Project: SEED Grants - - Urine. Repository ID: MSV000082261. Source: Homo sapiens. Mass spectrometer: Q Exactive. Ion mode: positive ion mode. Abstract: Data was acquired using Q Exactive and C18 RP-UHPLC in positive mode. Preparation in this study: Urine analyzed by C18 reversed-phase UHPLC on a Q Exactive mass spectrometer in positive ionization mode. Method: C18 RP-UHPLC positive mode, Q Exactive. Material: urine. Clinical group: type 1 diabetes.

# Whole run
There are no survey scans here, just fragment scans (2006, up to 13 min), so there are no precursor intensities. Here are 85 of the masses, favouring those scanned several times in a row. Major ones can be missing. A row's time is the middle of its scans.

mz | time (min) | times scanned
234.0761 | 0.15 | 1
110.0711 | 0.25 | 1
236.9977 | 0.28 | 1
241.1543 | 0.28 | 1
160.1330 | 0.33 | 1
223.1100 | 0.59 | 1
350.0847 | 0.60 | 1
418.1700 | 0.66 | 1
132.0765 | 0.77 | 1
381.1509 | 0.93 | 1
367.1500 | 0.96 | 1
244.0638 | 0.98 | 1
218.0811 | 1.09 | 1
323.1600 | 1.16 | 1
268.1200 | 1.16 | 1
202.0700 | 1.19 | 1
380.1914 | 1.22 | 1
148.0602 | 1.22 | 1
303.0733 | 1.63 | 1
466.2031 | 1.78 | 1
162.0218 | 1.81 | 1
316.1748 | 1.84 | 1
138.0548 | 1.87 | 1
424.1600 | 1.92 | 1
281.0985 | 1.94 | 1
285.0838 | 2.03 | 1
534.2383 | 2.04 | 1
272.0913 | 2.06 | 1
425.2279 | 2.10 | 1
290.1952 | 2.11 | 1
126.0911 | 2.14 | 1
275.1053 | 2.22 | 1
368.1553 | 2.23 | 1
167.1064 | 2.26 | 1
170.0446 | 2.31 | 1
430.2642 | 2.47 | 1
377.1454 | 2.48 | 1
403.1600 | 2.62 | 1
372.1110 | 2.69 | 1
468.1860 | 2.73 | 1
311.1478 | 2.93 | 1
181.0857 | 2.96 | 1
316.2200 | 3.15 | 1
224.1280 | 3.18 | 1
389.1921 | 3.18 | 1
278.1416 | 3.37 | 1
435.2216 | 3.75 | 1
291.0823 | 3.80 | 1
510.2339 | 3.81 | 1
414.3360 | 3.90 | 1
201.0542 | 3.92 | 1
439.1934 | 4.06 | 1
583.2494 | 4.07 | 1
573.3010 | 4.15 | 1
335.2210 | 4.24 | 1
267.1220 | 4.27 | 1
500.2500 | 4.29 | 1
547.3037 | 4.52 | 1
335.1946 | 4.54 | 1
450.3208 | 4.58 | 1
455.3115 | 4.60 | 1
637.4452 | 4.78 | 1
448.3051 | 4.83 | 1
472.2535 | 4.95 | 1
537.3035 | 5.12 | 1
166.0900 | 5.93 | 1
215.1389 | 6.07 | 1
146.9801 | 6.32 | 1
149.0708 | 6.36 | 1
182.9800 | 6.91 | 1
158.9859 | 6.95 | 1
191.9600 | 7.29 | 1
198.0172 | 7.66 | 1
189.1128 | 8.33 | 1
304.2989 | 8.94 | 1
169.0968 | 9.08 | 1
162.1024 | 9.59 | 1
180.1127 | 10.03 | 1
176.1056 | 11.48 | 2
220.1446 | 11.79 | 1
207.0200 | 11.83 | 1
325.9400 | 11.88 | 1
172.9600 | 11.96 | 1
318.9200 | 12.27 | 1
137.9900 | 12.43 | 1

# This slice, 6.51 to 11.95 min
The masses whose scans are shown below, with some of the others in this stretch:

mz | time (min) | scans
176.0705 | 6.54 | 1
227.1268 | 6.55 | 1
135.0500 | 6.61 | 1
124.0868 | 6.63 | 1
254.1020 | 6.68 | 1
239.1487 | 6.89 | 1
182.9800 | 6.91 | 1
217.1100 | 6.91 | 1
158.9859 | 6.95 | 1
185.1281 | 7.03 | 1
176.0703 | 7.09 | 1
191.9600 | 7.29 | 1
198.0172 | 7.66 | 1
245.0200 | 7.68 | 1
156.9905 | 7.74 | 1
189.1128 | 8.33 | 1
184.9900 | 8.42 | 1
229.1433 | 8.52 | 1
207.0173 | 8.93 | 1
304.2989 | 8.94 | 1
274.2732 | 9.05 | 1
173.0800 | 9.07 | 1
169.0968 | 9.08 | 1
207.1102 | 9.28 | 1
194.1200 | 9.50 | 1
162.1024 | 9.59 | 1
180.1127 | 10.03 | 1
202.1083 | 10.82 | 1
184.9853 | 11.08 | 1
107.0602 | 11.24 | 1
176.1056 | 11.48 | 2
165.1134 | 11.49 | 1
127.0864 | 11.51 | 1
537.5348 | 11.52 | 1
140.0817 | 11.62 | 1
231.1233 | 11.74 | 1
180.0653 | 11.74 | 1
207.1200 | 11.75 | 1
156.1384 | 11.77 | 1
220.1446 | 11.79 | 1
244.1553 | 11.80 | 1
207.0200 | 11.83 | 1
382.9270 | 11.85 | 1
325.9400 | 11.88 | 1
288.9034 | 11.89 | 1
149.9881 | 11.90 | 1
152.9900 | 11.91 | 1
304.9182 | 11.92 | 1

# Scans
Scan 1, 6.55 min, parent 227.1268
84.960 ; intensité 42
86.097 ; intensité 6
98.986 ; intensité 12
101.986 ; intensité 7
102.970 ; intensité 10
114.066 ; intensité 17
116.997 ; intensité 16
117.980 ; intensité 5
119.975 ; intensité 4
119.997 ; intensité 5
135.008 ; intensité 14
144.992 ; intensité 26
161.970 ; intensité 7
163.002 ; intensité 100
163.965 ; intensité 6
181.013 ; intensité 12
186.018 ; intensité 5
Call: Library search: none. Formula: undetermined. Small ions: 114.066 C4H8N3O+, 86.097 C5H12N+.

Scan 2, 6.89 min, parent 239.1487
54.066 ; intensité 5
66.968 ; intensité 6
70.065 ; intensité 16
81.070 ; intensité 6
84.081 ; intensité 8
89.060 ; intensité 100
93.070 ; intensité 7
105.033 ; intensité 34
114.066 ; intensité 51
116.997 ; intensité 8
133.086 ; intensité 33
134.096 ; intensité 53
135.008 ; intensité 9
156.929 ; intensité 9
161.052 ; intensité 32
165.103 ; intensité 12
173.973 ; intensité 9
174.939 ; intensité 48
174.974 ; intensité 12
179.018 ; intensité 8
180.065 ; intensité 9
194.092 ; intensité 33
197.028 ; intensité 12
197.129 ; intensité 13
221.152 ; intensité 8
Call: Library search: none. Formula: undetermined. Small ions: 134.096 C9H12N+, 133.086 C6H13O3+, 114.066 C4H8N3O+, 89.060 C4H9O2+, 84.081 C5H10N+, 81.070 C6H9+, 70.065 C4H8N+. Commonly read as 133.086 (polyethylene glycol unit), 89.060 (polyethylene glycol unit), 70.065 (proline immonium), though other structures fit.

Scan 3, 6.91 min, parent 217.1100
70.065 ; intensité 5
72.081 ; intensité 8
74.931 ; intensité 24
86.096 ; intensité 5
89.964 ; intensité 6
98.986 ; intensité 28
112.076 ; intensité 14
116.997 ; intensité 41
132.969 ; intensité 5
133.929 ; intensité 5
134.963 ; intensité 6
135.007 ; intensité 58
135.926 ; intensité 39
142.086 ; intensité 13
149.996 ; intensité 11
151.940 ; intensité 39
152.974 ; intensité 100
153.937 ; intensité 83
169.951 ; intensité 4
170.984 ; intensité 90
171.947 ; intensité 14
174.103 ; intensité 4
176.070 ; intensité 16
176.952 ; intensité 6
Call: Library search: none. Formula: undetermined. Small ions: 112.076 C6H10NO+, 72.081 C4H10N+.

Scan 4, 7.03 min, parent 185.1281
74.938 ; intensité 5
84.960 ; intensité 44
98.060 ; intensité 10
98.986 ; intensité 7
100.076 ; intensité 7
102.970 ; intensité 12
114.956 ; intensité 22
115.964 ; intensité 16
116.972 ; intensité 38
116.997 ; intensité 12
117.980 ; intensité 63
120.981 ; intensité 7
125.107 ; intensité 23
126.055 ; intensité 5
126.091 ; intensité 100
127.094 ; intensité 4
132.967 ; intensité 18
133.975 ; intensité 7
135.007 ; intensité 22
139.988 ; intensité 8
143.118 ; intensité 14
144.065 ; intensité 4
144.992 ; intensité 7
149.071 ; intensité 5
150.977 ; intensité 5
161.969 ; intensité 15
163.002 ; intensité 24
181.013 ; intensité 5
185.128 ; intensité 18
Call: C9H17N2O2+; most likely C9H16N2O2 as [M+H]+. No structure assigned. Much of the strong signal is not assigned to this ion.

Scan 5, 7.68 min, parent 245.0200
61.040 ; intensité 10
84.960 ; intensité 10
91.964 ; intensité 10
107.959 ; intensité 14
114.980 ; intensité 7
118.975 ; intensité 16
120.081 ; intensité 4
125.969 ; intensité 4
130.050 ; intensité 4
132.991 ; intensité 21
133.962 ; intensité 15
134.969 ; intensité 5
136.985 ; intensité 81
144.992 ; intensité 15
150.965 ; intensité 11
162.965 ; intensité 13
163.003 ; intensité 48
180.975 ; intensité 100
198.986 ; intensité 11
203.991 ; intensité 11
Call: Reads as inorganic or metal-containing ion.

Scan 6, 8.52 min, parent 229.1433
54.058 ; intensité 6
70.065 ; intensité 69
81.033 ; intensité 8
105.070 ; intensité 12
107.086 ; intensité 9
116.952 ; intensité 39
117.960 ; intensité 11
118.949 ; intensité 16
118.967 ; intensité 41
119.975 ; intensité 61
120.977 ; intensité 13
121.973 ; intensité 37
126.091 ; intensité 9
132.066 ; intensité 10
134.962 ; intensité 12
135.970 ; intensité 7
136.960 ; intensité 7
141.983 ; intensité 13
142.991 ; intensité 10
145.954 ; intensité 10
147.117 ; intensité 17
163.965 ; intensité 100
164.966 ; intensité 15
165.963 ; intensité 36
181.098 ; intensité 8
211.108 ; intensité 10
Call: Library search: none. Formula: undetermined. Small ions: 107.086 C8H11+, 81.033 C5H5O+, 70.065 C4H8N+. Commonly read as 70.065 (proline immonium), though other structures fit.

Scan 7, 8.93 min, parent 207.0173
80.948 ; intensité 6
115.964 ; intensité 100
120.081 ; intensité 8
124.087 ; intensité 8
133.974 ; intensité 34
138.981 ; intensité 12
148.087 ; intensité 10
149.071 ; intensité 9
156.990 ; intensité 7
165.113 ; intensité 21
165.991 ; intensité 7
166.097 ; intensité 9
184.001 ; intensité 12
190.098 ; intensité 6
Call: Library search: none. Formula: undetermined.

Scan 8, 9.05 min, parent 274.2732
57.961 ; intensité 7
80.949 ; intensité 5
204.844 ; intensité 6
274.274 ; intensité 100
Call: Ion formula probably C16H36NO2+.

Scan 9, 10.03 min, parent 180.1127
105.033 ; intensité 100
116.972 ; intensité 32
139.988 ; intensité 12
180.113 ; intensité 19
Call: C9H14N3O+; most likely C9H13N3O as [M+H]+. No structure assigned.
Peak formulas, by exact mass: m/z 105.033 C7H5O+ | m/z 180.113 C9H14N3O+ (precursor)

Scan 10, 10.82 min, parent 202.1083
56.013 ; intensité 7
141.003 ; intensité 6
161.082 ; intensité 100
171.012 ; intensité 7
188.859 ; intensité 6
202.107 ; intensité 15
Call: Ion formula probably C10H12N5+.
Peak formulas, by exact mass: m/z 161.082 C8H9N4+ | m/z 202.107 C10H12N5+ (precursor)

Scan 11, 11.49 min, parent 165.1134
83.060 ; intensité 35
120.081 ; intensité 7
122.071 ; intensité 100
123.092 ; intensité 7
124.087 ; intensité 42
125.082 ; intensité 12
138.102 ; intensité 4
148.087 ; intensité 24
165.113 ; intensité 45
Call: Composition C8H13N4+; not identified further.
Peak formulas, by exact mass: m/z 83.060 C4H7N2+ | m/z 122.071 C6H8N3+ | m/z 123.092 C7H11N2+ | m/z 124.087 C6H10N3+ | m/z 125.082 C5H9N4+ | m/z 138.102 C7H12N3+ | m/z 148.087 C8H10N3+ | m/z 165.113 C8H13N4+ (precursor)

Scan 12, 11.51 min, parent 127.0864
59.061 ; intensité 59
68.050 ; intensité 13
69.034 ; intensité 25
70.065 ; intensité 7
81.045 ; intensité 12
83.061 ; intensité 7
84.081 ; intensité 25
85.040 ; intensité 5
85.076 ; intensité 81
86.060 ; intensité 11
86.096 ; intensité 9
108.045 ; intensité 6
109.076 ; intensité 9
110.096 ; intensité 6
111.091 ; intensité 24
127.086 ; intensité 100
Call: Composition C6H11N2O+; not identified further.
Peak formulas, by exact mass: m/z 59.061 C2H7N2+ | m/z 68.050 C4H6N+ | m/z 69.034 C4H5O+ | m/z 70.065 C4H8N+ | m/z 81.045 C4H5N2+ | m/z 83.061 C4H7N2+ | m/z 84.081 C5H10N+ | m/z 85.040 C3H5N2O+ | m/z 85.076 C4H9N2+ | m/z 86.060 C4H8NO+ | m/z 109.076 C6H9N2+ | m/z 127.086 C6H11N2O+ (precursor)

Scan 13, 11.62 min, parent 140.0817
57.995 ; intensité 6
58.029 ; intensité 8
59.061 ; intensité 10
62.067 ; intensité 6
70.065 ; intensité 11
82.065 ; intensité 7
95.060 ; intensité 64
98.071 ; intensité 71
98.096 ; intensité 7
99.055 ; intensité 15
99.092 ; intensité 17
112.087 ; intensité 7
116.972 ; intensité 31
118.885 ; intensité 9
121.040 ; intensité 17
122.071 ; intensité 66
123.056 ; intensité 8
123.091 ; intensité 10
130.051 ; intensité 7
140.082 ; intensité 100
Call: C6H10N3O+; most likely C6H9N3O as [M+H]+. No structure assigned. Class: Organonitrogen compounds.
Peak formulas, by exact mass: m/z 58.029 C2H4NO+ | m/z 59.061 C2H7N2+ | m/z 70.065 C4H8N+ | m/z 82.065 C5H8N+ | m/z 95.060 C5H7N2+ | m/z 98.071 C4H8N3+ | m/z 99.055 C4H7N2O+ | m/z 112.087 C5H10N3+ | m/z 122.071 C6H8N3+ | m/z 123.056 C6H7N2O+ | m/z 140.082 C6H10N3O+ (precursor)

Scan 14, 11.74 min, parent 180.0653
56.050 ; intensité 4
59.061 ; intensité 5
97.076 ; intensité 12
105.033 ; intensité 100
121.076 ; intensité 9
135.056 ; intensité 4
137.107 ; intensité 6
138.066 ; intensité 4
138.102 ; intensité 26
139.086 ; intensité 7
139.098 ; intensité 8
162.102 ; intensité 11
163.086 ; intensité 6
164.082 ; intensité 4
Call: Ion formula probably C9H10NO3+. This spectrum alone may not be enough to confirm it.
Peak formulas, by exact mass: m/z 56.050 C3H6N+ | m/z 105.033 C7H5O+

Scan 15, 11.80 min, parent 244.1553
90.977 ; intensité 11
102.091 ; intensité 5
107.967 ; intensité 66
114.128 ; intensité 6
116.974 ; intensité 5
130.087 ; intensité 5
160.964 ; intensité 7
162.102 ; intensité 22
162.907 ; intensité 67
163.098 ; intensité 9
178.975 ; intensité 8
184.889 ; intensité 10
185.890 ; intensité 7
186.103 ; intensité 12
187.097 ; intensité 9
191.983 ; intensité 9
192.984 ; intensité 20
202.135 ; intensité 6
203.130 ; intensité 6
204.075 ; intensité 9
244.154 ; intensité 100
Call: Composition C13H18N5+; not identified further. Another ion of the same compound would help confirm this.

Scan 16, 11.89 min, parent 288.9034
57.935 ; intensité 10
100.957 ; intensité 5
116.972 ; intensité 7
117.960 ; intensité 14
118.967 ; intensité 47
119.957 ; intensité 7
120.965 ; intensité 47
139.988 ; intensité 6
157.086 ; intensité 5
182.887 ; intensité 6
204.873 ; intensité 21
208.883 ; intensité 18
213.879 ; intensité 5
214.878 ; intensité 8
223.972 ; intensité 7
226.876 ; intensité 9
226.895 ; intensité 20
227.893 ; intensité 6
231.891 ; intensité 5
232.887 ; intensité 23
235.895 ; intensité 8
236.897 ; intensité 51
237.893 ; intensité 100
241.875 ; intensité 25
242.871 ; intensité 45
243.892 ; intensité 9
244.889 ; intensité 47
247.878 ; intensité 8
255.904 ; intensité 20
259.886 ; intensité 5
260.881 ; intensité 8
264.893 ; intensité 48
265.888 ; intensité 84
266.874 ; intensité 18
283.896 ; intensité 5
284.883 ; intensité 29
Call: Reads as inorganic or metal-containing ion.

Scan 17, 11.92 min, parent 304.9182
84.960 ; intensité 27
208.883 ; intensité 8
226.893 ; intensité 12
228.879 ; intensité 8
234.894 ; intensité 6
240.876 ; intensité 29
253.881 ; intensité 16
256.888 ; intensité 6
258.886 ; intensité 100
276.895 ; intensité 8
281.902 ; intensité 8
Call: Reads as inorganic or metal-containing ion.

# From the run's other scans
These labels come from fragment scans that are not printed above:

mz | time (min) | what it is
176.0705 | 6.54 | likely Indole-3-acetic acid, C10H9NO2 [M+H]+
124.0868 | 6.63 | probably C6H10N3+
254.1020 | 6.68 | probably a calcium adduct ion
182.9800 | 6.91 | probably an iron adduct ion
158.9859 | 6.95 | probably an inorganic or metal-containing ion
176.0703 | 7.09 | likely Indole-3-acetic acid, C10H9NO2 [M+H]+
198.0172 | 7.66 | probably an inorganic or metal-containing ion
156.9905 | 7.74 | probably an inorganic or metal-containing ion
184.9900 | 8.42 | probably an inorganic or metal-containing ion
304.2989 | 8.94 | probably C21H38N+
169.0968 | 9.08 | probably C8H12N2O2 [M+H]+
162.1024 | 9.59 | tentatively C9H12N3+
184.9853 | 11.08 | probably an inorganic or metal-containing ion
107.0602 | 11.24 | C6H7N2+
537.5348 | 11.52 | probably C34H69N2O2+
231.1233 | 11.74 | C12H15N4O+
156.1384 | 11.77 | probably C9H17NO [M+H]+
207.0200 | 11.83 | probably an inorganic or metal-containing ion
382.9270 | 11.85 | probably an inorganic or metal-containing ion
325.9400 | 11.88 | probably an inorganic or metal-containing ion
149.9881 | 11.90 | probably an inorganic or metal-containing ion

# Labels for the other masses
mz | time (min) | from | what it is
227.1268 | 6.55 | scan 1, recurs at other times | unknown (perhaps background, or a peak's tail)
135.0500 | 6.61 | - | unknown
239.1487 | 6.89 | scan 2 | unknown
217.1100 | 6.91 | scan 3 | unknown
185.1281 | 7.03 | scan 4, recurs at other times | probably C9H16N2O2 [M+H]+ (the spectrum may be mixed) (perhaps background, or a peak's tail)
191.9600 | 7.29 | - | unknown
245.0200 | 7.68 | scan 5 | probably an inorganic or metal-containing ion
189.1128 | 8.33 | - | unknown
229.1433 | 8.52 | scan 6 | unknown
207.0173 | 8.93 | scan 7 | unknown
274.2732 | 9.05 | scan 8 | tentatively C16H36NO2+
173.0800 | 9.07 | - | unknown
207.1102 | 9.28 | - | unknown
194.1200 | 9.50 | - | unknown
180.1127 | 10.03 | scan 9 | probably C9H13N3O [M+H]+
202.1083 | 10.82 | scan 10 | tentatively C10H12N5+
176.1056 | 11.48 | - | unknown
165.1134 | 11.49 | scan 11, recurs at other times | C8H13N4+ (perhaps background, or a peak's tail)
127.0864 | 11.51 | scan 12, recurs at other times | C6H11N2O+ (perhaps background, or a peak's tail)
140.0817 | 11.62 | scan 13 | probably C6H9N3O [M+H]+
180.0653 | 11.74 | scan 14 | tentatively C9H10NO3+
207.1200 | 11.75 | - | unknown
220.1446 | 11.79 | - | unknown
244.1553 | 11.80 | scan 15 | probably C13H18N5+
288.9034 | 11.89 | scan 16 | probably an inorganic or metal-containing ion
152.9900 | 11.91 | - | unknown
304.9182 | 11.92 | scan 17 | probably an inorganic or metal-containing ion